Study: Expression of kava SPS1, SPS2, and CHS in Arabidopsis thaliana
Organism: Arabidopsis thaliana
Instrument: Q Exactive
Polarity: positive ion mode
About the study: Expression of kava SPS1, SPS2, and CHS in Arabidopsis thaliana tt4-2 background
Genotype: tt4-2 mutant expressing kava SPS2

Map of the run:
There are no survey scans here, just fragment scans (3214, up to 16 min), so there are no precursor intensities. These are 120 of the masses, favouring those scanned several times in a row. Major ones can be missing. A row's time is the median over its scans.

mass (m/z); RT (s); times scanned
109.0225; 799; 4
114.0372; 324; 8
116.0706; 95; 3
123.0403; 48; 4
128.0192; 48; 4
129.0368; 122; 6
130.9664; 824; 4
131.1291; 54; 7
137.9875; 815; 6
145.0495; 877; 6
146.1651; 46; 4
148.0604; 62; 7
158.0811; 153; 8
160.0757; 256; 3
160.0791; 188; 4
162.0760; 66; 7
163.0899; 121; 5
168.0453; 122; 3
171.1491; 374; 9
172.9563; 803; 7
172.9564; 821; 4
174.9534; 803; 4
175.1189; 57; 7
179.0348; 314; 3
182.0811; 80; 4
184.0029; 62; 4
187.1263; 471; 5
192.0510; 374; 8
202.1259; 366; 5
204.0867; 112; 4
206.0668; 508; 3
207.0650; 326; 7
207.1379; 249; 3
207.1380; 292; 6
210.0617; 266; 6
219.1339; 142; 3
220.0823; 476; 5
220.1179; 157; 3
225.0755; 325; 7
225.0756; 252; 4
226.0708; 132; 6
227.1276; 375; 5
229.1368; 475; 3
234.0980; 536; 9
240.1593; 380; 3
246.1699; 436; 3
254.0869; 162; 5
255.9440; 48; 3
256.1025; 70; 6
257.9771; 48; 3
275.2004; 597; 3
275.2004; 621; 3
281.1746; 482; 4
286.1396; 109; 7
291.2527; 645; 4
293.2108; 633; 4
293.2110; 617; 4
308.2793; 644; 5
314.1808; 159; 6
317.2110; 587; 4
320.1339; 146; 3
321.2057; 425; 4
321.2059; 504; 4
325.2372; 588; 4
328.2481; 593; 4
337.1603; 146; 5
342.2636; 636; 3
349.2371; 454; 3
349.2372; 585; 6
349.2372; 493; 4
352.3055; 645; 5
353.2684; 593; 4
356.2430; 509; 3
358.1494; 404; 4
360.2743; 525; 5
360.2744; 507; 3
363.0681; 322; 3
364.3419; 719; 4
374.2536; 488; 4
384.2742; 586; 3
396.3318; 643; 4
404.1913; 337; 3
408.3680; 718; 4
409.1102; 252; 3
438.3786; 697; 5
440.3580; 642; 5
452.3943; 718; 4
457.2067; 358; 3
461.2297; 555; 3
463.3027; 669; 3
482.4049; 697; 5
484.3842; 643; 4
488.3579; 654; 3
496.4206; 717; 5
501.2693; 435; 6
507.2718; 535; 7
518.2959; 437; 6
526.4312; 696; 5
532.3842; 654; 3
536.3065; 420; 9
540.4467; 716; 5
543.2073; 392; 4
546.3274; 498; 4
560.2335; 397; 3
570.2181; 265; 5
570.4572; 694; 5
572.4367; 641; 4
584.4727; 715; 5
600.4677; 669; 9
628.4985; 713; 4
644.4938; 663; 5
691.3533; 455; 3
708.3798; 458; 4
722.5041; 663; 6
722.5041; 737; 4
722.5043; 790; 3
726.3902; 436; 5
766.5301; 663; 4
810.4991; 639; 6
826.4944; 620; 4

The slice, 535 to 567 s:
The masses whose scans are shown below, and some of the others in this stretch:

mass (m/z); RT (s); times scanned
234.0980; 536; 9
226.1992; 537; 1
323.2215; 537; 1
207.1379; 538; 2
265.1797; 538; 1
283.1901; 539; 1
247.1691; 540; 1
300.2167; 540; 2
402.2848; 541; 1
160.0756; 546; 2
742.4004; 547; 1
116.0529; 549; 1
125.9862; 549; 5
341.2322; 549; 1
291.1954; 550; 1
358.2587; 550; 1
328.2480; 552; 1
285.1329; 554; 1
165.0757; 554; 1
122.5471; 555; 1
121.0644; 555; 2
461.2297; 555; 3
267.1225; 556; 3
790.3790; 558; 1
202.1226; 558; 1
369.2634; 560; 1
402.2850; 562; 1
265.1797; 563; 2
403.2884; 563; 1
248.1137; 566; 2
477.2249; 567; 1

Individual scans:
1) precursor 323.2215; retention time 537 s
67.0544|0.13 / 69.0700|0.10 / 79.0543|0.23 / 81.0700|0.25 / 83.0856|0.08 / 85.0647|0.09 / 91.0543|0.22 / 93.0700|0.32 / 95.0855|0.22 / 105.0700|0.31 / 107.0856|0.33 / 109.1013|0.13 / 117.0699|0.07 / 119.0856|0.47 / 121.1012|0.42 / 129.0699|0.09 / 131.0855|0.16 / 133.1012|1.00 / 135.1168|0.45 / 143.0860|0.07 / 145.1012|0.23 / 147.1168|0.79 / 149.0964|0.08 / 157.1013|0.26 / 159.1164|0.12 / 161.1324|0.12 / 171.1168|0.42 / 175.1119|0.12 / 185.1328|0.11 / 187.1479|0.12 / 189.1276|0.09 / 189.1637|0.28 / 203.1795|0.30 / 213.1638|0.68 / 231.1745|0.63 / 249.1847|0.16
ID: The ion is C19H31O4+.
Peak assignments:
m/z 249.1847 C16H25O2+
m/z 231.1745 C16H23O+
m/z 213.1638 C16H21+
m/z 203.1795 C15H23+
m/z 189.1637 C14H21+
m/z 189.1276 C13H17O+
m/z 187.1479 C14H19+
m/z 175.1119 C12H15O+
m/z 171.1168 C13H15+
m/z 161.1324 C12H17+
m/z 159.1164 C12H15+
m/z 157.1013 C12H13+
m/z 149.0964 C10H13O+
m/z 147.1168 C11H15+
m/z 145.1012 C11H13+
m/z 143.0860 C11H11+
m/z 135.1168 C10H15+
m/z 133.1012 C10H13+
m/z 131.0855 C10H11+
m/z 129.0699 C10H9+
m/z 121.1012 C9H13+
m/z 119.0856 C9H11+
m/z 117.0699 C9H9+
m/z 109.1013 C8H13+
m/z 107.0856 C8H11+
m/z 105.0700 C8H9+
m/z 95.0855 C7H11+
m/z 93.0700 C7H9+
m/z 91.0543 C7H7+
m/z 85.0647 C5H9O+
m/z 83.0856 C6H11+
m/z 81.0700 C6H9+
m/z 79.0543 C6H7+
m/z 69.0700 C5H9+
m/z 67.0544 C5H7+

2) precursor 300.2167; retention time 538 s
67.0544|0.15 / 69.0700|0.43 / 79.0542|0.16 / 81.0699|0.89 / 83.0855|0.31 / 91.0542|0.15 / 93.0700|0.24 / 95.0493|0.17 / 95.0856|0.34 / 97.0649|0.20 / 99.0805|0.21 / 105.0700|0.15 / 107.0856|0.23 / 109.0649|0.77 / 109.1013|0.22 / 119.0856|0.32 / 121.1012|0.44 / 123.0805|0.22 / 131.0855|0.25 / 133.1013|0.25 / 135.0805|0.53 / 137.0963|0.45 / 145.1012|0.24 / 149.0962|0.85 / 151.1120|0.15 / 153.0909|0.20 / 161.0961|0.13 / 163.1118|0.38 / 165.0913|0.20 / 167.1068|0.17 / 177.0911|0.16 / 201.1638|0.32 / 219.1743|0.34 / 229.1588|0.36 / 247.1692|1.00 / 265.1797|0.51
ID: Likely formula C16H26O4 ([M+NH4]+, ion C16H30NO4+).
Peak assignments:
m/z 265.1797 C16H25O3+
m/z 247.1692 C16H23O2+
m/z 229.1588 C16H21O+
m/z 219.1743 C15H23O+
m/z 201.1638 C15H21+
m/z 167.1068 C10H15O2+
m/z 165.0913 C10H13O2+
m/z 163.1118 C11H15O+
m/z 161.0961 C11H13O+
m/z 153.0909 C9H13O2+
m/z 151.1120 C10H15O+
m/z 149.0962 C10H13O+
m/z 145.1012 C11H13+
m/z 137.0963 C9H13O+
m/z 135.0805 C9H11O+
m/z 133.1013 C10H13+
m/z 131.0855 C10H11+
m/z 123.0805 C8H11O+
m/z 121.1012 C9H13+
m/z 119.0856 C9H11+
m/z 109.1013 C8H13+
m/z 109.0649 C7H9O+
m/z 107.0856 C8H11+
m/z 105.0700 C8H9+
m/z 99.0805 C6H11O+
m/z 97.0649 C6H9O+
m/z 95.0856 C7H11+
m/z 95.0493 C6H7O+
m/z 93.0700 C7H9+
m/z 91.0542 C7H7+
m/z 83.0855 C6H11+
m/z 81.0699 C6H9+
m/z 79.0542 C6H7+
m/z 69.0700 C5H9+
m/z 67.0544 C5H7+

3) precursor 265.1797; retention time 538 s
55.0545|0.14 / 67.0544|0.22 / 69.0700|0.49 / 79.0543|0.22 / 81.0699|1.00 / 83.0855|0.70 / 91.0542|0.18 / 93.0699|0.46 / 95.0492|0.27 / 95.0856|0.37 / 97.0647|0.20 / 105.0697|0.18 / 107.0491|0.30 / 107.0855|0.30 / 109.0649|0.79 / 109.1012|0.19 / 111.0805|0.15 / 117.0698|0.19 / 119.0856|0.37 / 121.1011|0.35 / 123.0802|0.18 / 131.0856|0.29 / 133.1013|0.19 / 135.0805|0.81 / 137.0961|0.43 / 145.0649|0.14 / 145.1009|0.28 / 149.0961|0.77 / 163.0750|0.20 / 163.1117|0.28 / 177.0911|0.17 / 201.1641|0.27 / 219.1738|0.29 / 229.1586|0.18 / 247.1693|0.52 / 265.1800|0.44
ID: Comes out with scan 2, and together they fit one molecule, C16H26O4, as [M+NH4]+ there and [M+H-H2O]+ here. The ion is then C16H25O3+.
Peak assignments:
m/z 265.1800 C16H25O3+ precursor
m/z 247.1693 C16H23O2+
m/z 163.1117 C11H15O+
m/z 149.0961 C10H13O+
m/z 145.1009 C11H13+
m/z 137.0961 C9H13O+
m/z 135.0805 C9H11O+
m/z 133.1013 C10H13+
m/z 131.0856 C10H11+
m/z 123.0802 C8H11O+
m/z 121.1011 C9H13+
m/z 119.0856 C9H11+
m/z 117.0698 C9H9+
m/z 111.0805 C7H11O+
m/z 109.1012 C8H13+
m/z 109.0649 C7H9O+
m/z 107.0855 C8H11+
m/z 107.0491 C7H7O+
m/z 105.0697 C8H9+
m/z 97.0647 C6H9O+
m/z 95.0856 C7H11+
m/z 95.0492 C6H7O+
m/z 93.0699 C7H9+
m/z 91.0542 C7H7+
m/z 83.0855 C6H11+
m/z 81.0699 C6H9+
m/z 79.0543 C6H7+
m/z 69.0700 C5H9+
m/z 67.0544 C5H7+
m/z 55.0545 C4H7+

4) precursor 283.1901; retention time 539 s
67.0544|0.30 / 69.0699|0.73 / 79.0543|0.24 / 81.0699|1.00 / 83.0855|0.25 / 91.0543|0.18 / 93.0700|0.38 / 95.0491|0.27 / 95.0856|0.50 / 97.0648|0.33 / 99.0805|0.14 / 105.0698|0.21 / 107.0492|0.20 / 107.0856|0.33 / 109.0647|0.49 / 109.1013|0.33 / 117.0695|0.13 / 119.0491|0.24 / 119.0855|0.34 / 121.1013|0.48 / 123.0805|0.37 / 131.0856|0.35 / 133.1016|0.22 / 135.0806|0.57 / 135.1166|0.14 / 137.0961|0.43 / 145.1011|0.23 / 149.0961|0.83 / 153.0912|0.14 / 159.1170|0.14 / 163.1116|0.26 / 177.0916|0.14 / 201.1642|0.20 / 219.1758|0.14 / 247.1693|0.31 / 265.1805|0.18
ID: Comes out with scan 2, and the two masses fit one molecule, C16H26O4, as [M+NH4]+ there and [M+H]+ here. That would make the ion C16H27O4+.
Peak assignments:
m/z 265.1805 C16H25O3+
m/z 247.1693 C16H23O2+
m/z 201.1642 C15H21+
m/z 163.1116 C11H15O+
m/z 149.0961 C10H13O+
m/z 145.1011 C11H13+
m/z 137.0961 C9H13O+
m/z 135.1166 C10H15+
m/z 135.0806 C9H11O+
m/z 133.1016 C10H13+
m/z 131.0856 C10H11+
m/z 123.0805 C8H11O+
m/z 121.1013 C9H13+
m/z 119.0855 C9H11+
m/z 117.0695 C9H9+
m/z 109.1013 C8H13+
m/z 109.0647 C7H9O+
m/z 107.0856 C8H11+
m/z 107.0492 C7H7O+
m/z 105.0698 C8H9+
m/z 97.0648 C6H9O+
m/z 95.0856 C7H11+
m/z 95.0491 C6H7O+
m/z 93.0700 C7H9+
m/z 91.0543 C7H7+
m/z 83.0855 C6H11+
m/z 81.0699 C6H9+
m/z 79.0543 C6H7+
m/z 69.0699 C5H9+
m/z 67.0544 C5H7+

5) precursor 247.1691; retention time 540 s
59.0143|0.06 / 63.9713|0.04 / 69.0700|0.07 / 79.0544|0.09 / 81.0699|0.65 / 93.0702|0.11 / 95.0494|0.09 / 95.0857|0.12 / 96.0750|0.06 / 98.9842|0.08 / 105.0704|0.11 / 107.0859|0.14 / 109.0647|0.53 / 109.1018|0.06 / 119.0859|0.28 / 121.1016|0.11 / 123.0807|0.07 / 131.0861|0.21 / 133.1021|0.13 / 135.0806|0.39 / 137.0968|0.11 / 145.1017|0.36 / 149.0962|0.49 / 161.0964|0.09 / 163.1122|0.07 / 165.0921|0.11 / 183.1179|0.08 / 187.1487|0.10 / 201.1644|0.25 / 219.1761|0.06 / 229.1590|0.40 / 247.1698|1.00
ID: Appears at about the same time as scan 2, and the two masses fit one molecule, C16H26O4, as [M+NH4]+ there and [M+H-2H2O]+ here. The ion is then C16H23O2+.
Peak assignments:
m/z 247.1698 C16H23O2+ precursor
m/z 229.1590 C16H21O+
m/z 201.1644 C15H21+
m/z 187.1487 C14H19+
m/z 163.1122 C11H15O+
m/z 161.0964 C11H13O+
m/z 149.0962 C10H13O+
m/z 145.1017 C11H13+
m/z 137.0968 C9H13O+
m/z 135.0806 C9H11O+
m/z 133.1021 C10H13+
m/z 131.0861 C10H11+
m/z 123.0807 C8H11O+
m/z 121.1016 C9H13+
m/z 119.0859 C9H11+
m/z 109.1018 C8H13+
m/z 109.0647 C7H9O+
m/z 107.0859 C8H11+
m/z 105.0704 C8H9+
m/z 95.0857 C7H11+
m/z 95.0494 C6H7O+
m/z 93.0702 C7H9+
m/z 81.0699 C6H9+
m/z 79.0544 C6H7+
m/z 69.0700 C5H9+

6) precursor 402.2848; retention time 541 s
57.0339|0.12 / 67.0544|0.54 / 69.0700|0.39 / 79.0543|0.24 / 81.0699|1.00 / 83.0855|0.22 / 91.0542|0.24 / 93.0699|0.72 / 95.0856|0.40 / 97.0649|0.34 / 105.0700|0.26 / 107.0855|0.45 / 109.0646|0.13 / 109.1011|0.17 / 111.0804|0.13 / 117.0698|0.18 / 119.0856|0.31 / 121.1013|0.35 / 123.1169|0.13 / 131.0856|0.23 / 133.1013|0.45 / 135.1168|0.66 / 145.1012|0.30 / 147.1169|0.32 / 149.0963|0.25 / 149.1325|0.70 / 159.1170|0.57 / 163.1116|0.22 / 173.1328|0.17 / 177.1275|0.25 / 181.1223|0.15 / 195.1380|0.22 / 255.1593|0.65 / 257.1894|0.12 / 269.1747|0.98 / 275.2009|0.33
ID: Likely formula C21H36O6 ([M+NH4]+, ion C21H40NO6+).
Peak assignments:
m/z 275.2009 C18H27O2+
m/z 269.1747 C15H25O4+
m/z 257.1894 C18H25O+
m/z 255.1593 C14H23O4+
m/z 195.1380 C12H19O2+
m/z 181.1223 C11H17O2+
m/z 177.1275 C12H17O+
m/z 173.1328 C13H17+
m/z 163.1116 C11H15O+
m/z 159.1170 C12H15+
m/z 149.1325 C11H17+
m/z 149.0963 C10H13O+
m/z 147.1169 C11H15+
m/z 145.1012 C11H13+
m/z 135.1168 C10H15+
m/z 133.1013 C10H13+
m/z 131.0856 C10H11+
m/z 123.1169 C9H15+
m/z 121.1013 C9H13+
m/z 119.0856 C9H11+
m/z 117.0698 C9H9+
m/z 111.0804 C7H11O+
m/z 109.1011 C8H13+
m/z 109.0646 C7H9O+
m/z 107.0855 C8H11+
m/z 105.0700 C8H9+
m/z 97.0649 C6H9O+
m/z 95.0856 C7H11+
m/z 93.0699 C7H9+
m/z 91.0542 C7H7+
m/z 83.0855 C6H11+
m/z 81.0699 C6H9+
m/z 79.0543 C6H7+
m/z 69.0700 C5H9+
m/z 67.0544 C5H7+
m/z 57.0339 C3H5O+

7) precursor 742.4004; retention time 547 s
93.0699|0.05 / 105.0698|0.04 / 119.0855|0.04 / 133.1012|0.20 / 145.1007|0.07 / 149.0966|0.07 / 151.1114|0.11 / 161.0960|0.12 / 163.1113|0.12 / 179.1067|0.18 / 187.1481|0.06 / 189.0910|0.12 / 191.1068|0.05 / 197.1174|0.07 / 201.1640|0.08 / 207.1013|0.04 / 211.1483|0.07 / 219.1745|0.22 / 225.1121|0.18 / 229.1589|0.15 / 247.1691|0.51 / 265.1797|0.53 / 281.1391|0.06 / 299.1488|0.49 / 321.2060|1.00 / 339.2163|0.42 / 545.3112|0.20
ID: Likely formula C37H56O14 ([M+NH4]+, ion C37H60NO14+).
Peak assignments:
m/z 545.3112 C31H45O8+
m/z 339.2163 C19H31O5+
m/z 321.2060 C19H29O4+
m/z 299.1488 C15H23O6+
m/z 281.1391 C15H21O5+
m/z 265.1797 C16H25O3+
m/z 247.1691 C16H23O2+
m/z 229.1589 C16H21O+
m/z 225.1121 C12H17O4+
m/z 219.1745 C15H23O+
m/z 211.1483 C16H19+
m/z 207.1013 C12H15O3+
m/z 201.1640 C15H21+
m/z 197.1174 C11H17O3+
m/z 191.1068 C12H15O2+
m/z 189.0910 C12H13O2+
m/z 187.1481 C14H19+
m/z 179.1067 C11H15O2+
m/z 163.1113 C11H15O+
m/z 161.0960 C11H13O+
m/z 151.1114 C10H15O+
m/z 149.0966 C10H13O+
m/z 145.1007 C11H13+
m/z 133.1012 C10H13+
m/z 93.0699 C7H9+

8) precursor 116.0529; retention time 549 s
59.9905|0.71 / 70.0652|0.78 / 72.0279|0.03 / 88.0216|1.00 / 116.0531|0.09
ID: Likely formula C5H9NS ([M+H]+, ion C5H10NS+).
Chance of each structure for C5H9NS [M+H]+:
0.22 Butyl isothiocyanate, CCCCN=C=S
0.03 butyl thiocyanate, CCCCSC#N
0.75 none of these
Peak assignments:
m/z 116.0531 C5H10NS+ precursor
m/z 88.0216 C3H6NS+
m/z 70.0652 C4H8N+
m/z 59.9905 CH2NS+

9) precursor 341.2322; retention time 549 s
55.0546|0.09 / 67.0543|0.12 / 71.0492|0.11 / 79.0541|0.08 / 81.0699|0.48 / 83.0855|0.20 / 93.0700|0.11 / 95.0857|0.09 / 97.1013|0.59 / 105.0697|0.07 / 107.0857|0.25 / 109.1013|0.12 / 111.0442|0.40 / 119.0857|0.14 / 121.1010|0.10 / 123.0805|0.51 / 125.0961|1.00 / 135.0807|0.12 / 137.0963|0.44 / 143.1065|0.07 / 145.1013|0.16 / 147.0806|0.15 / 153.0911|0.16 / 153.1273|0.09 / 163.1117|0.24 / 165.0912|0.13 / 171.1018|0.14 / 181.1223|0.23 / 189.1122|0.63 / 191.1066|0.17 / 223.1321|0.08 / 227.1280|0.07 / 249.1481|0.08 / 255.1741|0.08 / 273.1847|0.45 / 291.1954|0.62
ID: A weak lead: FA 18:3;O3 methyl ester, C19H32O5, [M+H]+.
Peak assignments:
m/z 291.1954 C18H27O3+
m/z 273.1847 C18H25O2+
m/z 255.1741 C18H23O+
m/z 227.1280 C12H19O4+
m/z 223.1321 C13H19O3+
m/z 189.1122 C9H17O4+
m/z 181.1223 C11H17O2+
m/z 171.1018 C9H15O3+
m/z 165.0912 C10H13O2+
m/z 163.1117 C11H15O+
m/z 153.1273 C10H17O+
m/z 153.0911 C9H13O2+
m/z 147.0806 C10H11O+
m/z 145.1013 C11H13+
m/z 143.1065 C8H15O2+
m/z 137.0963 C9H13O+
m/z 135.0807 C9H11O+
m/z 125.0961 C8H13O+
m/z 123.0805 C8H11O+
m/z 121.1010 C9H13+
m/z 119.0857 C9H11+
m/z 111.0442 C6H7O2+
m/z 109.1013 C8H13+
m/z 107.0857 C8H11+
m/z 105.0697 C8H9+
m/z 97.1013 C7H13+
m/z 95.0857 C7H11+
m/z 93.0700 C7H9+
m/z 83.0855 C6H11+
m/z 81.0699 C6H9+
m/z 79.0541 C6H7+
m/z 71.0492 C4H7O+
m/z 67.0543 C5H7+
m/z 55.0546 C4H7+

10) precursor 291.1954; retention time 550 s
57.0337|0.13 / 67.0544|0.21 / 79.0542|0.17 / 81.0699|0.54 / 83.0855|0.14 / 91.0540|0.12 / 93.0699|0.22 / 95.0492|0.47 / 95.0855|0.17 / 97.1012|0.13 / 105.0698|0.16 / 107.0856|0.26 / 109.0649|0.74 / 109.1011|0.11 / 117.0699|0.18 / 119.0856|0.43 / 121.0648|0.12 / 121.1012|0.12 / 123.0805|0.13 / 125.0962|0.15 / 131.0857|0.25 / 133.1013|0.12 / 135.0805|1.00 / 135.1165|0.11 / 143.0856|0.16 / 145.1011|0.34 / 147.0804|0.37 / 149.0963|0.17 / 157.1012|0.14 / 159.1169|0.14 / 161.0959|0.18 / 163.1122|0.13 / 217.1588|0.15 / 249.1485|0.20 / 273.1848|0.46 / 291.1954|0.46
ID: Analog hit: FA 18:3;O2 | [M+H-H2O]+ | delta -2.0157 | -H2. That gives C18H27O3+. Treat the relationship as a lead only.
Peak assignments:
m/z 291.1954 C18H27O3+ precursor
m/z 273.1848 C18H25O2+
m/z 163.1122 C11H15O+
m/z 161.0959 C11H13O+
m/z 159.1169 C12H15+
m/z 157.1012 C12H13+
m/z 149.0963 C10H13O+
m/z 147.0804 C10H11O+
m/z 145.1011 C11H13+
m/z 143.0856 C11H11+
m/z 135.1165 C10H15+
m/z 135.0805 C9H11O+
m/z 133.1013 C10H13+
m/z 131.0857 C10H11+
m/z 125.0962 C8H13O+
m/z 123.0805 C8H11O+
m/z 121.1012 C9H13+
m/z 121.0648 C8H9O+
m/z 119.0856 C9H11+
m/z 117.0699 C9H9+
m/z 109.1011 C8H13+
m/z 109.0649 C7H9O+
m/z 107.0856 C8H11+
m/z 105.0698 C8H9+
m/z 97.1012 C7H13+
m/z 95.0855 C7H11+
m/z 95.0492 C6H7O+
m/z 93.0699 C7H9+
m/z 91.0540 C7H7+
m/z 83.0855 C6H11+
m/z 81.0699 C6H9+
m/z 79.0542 C6H7+
m/z 67.0544 C5H7+
m/z 57.0337 C3H5O+

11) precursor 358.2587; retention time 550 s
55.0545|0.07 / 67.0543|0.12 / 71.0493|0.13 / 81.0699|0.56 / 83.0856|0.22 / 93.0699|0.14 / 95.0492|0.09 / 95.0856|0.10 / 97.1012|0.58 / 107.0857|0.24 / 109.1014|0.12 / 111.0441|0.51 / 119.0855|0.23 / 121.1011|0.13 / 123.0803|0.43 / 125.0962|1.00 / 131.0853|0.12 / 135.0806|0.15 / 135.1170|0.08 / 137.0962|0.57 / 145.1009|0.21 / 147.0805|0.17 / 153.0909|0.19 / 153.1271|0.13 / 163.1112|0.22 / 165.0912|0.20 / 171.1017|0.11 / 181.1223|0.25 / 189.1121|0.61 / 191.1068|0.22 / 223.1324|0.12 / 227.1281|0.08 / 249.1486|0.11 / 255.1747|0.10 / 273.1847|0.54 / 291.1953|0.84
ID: Appears at about the same time as scan 9, and the two masses fit one molecule, C19H32O5, as [M+H]+ there and [M+NH4]+ here. The ion is then C19H36NO5+.
Peak assignments:
m/z 291.1953 C18H27O3+
m/z 273.1847 C18H25O2+
m/z 255.1747 C18H23O+
m/z 227.1281 C12H19O4+
m/z 191.1068 C12H15O2+
m/z 189.1121 C9H17O4+
m/z 181.1223 C11H17O2+
m/z 171.1017 C9H15O3+
m/z 165.0912 C10H13O2+
m/z 163.1112 C11H15O+
m/z 153.1271 C10H17O+
m/z 153.0909 C9H13O2+
m/z 147.0805 C10H11O+
m/z 145.1009 C11H13+
m/z 137.0962 C9H13O+
m/z 135.1170 C10H15+
m/z 135.0806 C9H11O+
m/z 131.0853 C10H11+
m/z 125.0962 C8H13O+
m/z 123.0803 C8H11O+
m/z 121.1011 C9H13+
m/z 119.0855 C9H11+
m/z 111.0441 C6H7O2+
m/z 109.1014 C8H13+
m/z 107.0857 C8H11+
m/z 97.1012 C7H13+
m/z 95.0856 C7H11+
m/z 95.0492 C6H7O+
m/z 93.0699 C7H9+
m/z 83.0856 C6H11+
m/z 81.0699 C6H9+
m/z 71.0493 C4H7O+
m/z 67.0543 C5H7+
m/z 55.0545 C4H7+

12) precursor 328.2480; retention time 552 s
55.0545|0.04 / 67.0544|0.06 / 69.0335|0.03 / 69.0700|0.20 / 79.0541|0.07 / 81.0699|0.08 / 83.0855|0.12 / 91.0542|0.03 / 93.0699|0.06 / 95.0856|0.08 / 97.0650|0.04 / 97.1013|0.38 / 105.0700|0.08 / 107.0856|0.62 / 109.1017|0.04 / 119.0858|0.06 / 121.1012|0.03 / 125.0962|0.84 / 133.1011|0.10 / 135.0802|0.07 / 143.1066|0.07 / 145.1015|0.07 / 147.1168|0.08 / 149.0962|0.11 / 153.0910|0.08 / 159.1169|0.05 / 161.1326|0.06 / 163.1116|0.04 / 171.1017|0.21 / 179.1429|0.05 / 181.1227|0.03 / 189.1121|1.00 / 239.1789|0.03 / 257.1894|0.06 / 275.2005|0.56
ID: The ion is C18H34NO4+.
Peak assignments:
m/z 275.2005 C18H27O2+
m/z 257.1894 C18H25O+
m/z 189.1121 C9H17O4+
m/z 179.1429 C12H19O+
m/z 171.1017 C9H15O3+
m/z 161.1326 C12H17+
m/z 159.1169 C12H15+
m/z 153.0910 C9H13O2+
m/z 149.0962 C10H13O+
m/z 147.1168 C11H15+
m/z 145.1015 C11H13+
m/z 143.1066 C8H15O2+
m/z 135.0802 C9H11O+
m/z 133.1011 C10H13+
m/z 125.0962 C8H13O+
m/z 119.0858 C9H11+
m/z 107.0856 C8H11+
m/z 105.0700 C8H9+
m/z 97.1013 C7H13+
m/z 95.0856 C7H11+
m/z 93.0699 C7H9+
m/z 83.0855 C6H11+
m/z 81.0699 C6H9+
m/z 79.0541 C6H7+
m/z 69.0700 C5H9+
m/z 67.0544 C5H7+
m/z 55.0545 C4H7+

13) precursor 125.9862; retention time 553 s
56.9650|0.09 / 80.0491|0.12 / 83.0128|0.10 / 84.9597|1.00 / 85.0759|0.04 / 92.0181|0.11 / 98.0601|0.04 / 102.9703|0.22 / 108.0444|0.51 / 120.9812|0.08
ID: Reads as calcium adduct ion (CaC3H4NO2+).

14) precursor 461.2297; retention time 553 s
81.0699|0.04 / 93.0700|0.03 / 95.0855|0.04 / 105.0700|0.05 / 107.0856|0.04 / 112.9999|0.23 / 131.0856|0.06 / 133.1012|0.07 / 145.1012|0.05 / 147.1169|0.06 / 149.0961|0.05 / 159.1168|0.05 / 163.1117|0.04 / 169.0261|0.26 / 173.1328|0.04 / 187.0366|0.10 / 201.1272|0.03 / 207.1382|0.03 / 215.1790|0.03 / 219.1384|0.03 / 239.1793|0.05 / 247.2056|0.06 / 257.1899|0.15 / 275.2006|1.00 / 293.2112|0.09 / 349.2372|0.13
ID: Formula candidates: C22H38O8P+ 0.87; C27H34NaO5+ 0.11. If right, neutral C22H37O8P, [M+H]+. If C22H38O8P+: fragment formulas: 349.2372 C21H33O4+, 293.2112 C18H29O3+, 275.2006 C18H27O2+, 257.1899 C18H25O+, 247.2056 C17H27O+, 239.1793 C18H23+, 187.0366 C4H12O6P+, 173.1328 C13H17+, 169.0261 C4H10O5P+, 159.1168 C12H15+, 149.0961 C10H13O+, 147.1169 C11H15+, 145.1012 C11H13+, 133.1012 C10H13+, 131.0856 C10H11+, 112.9999 CH6O4P+, 105.0700 C8H9+. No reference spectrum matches.

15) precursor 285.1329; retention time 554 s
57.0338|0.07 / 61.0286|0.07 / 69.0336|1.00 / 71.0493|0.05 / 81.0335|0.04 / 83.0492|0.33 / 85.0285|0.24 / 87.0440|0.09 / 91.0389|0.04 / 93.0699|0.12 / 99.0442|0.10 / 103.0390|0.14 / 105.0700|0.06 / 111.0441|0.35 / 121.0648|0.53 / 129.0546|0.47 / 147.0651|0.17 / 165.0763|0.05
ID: Likely formula C14H20O6 ([M+H]+, ion C14H21O6+).
Chance of each structure for C14H20O6 [M+H]+:
0.09 Cc1ccc(C2OCC(O)C(C(O)C(O)CO)O2)cc1
0.09 Cc1ccc(C2OC(CO)C(O)C(C(O)CO)O2)cc1
0.06 OCC(O)C1OCc2ccccc2COC1C(O)CO
0.76 none of these
Peak assignments:
m/z 165.0763 C6H13O5+
m/z 147.0651 C6H11O4+
m/z 129.0546 C6H9O3+
m/z 121.0648 C8H9O+
m/z 111.0441 C6H7O2+
m/z 105.0700 C8H9+
m/z 103.0390 C4H7O3+
m/z 99.0442 C5H7O2+
m/z 93.0699 C7H9+
m/z 87.0440 C4H7O2+
m/z 85.0285 C4H5O2+
m/z 83.0492 C5H7O+
m/z 81.0335 C5H5O+
m/z 71.0493 C4H7O+
m/z 69.0336 C4H5O+
m/z 61.0286 C2H5O2+
m/z 57.0338 C3H5O+

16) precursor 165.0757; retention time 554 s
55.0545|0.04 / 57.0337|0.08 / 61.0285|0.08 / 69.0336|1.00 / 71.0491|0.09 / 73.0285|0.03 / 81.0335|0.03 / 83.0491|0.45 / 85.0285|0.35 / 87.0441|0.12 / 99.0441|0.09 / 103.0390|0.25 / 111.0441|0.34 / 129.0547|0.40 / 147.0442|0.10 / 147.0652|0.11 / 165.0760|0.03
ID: The ion is C6H13O5+.
Peak assignments:
m/z 165.0760 C6H13O5+ precursor
m/z 147.0652 C6H11O4+
m/z 129.0547 C6H9O3+
m/z 111.0441 C6H7O2+
m/z 103.0390 C4H7O3+
m/z 99.0441 C5H7O2+
m/z 87.0441 C4H7O2+
m/z 85.0285 C4H5O2+
m/z 83.0491 C5H7O+
m/z 71.0491 C4H7O+
m/z 69.0336 C4H5O+
m/z 61.0285 C2H5O2+
m/z 57.0337 C3H5O+

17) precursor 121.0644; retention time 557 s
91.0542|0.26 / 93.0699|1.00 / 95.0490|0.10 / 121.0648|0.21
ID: The ion is C8H9O+.
Peak assignments:
m/z 121.0648 C8H9O+ precursor
m/z 95.0490 C6H7O+
m/z 93.0699 C7H9+
m/z 91.0542 C7H7+

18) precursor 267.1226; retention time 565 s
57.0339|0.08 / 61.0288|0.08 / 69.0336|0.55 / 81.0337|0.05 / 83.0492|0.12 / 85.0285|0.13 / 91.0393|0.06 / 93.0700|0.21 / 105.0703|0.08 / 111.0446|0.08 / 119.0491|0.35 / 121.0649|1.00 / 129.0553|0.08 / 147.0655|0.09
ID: The ion is C14H19O5+.
Chance of each structure for C14H20O6 [M+H-H2O]+:
0.06 Cc1ccc(C2OC(CO)C(O)C(C(O)CO)O2)cc1
0.06 Cc1ccc(C2OCC(O)C(C(O)C(O)CO)O2)cc1
0.88 none of these
Peak assignments:
m/z 147.0655 C6H11O4+
m/z 129.0553 C6H9O3+
m/z 121.0649 C8H9O+
m/z 119.0491 C8H7O+
m/z 111.0446 C6H7O2+
m/z 105.0703 C8H9+
m/z 93.0700 C7H9+
m/z 91.0393 C3H7O3+
m/z 85.0285 C4H5O2+
m/z 83.0492 C5H7O+
m/z 81.0337 C5H5O+
m/z 69.0336 C4H5O+
m/z 61.0288 C2H5O2+
m/z 57.0339 C3H5O+

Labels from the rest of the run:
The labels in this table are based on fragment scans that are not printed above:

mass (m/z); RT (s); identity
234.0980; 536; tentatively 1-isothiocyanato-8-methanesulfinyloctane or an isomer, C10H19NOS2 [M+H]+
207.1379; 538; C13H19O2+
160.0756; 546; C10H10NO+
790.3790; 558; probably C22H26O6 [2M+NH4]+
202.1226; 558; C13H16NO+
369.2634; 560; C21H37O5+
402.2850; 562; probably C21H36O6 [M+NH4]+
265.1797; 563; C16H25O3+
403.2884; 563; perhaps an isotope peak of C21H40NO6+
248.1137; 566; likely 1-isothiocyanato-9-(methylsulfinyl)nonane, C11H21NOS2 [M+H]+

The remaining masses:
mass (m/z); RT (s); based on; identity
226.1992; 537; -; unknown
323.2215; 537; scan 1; C19H31O4+
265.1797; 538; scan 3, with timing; probably [M+H-H2O]+ of the molecule that gives 300.2167 (C16H26O4)
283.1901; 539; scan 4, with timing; probably [M+H]+ of the molecule that gives 300.2167 (C16H26O4)
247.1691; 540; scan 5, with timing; probably [M+H-2H2O]+ of the molecule that gives 300.2167 (C16H26O4)
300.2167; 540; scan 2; probably C16H26O4 [M+NH4]+
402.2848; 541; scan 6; probably C21H36O6 [M+NH4]+
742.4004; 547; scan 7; probably C37H56O14 [M+NH4]+
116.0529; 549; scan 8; probably C5H9NS [M+H]+
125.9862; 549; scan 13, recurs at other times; probably a calcium adduct ion (perhaps background, or a peak's tail)
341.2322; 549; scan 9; tentatively FA 18:3;O3 methyl ester, C19H32O5 [M+H]+
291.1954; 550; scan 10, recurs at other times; C18H27O3+ (perhaps background, or a peak's tail)
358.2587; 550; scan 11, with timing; probably [M+NH4]+ of the molecule that gives 341.2322 (tentatively FA 18:3;O3 methyl ester)
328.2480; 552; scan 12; C18H34NO4+
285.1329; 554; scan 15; probably C14H20O6 [M+H]+
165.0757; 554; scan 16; C6H13O5+
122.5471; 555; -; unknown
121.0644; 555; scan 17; C8H9O+
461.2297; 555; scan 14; unknown
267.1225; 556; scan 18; C14H19O5+
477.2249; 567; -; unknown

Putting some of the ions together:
- At 540 s, 4 masses probably come from one molecule, C16H26O4: 300.2167 [M+NH4]+, 283.1901 [M+H]+, 265.1797 [M+H-H2O]+ and 247.1691 [M+H-2H2O]+.
- At 549 s, 2 masses probably come from one molecule, tentatively FA 18:3;O3 methyl ester (C19H32O5): 341.2322 [M+H]+ and 358.2587 [M+NH4]+.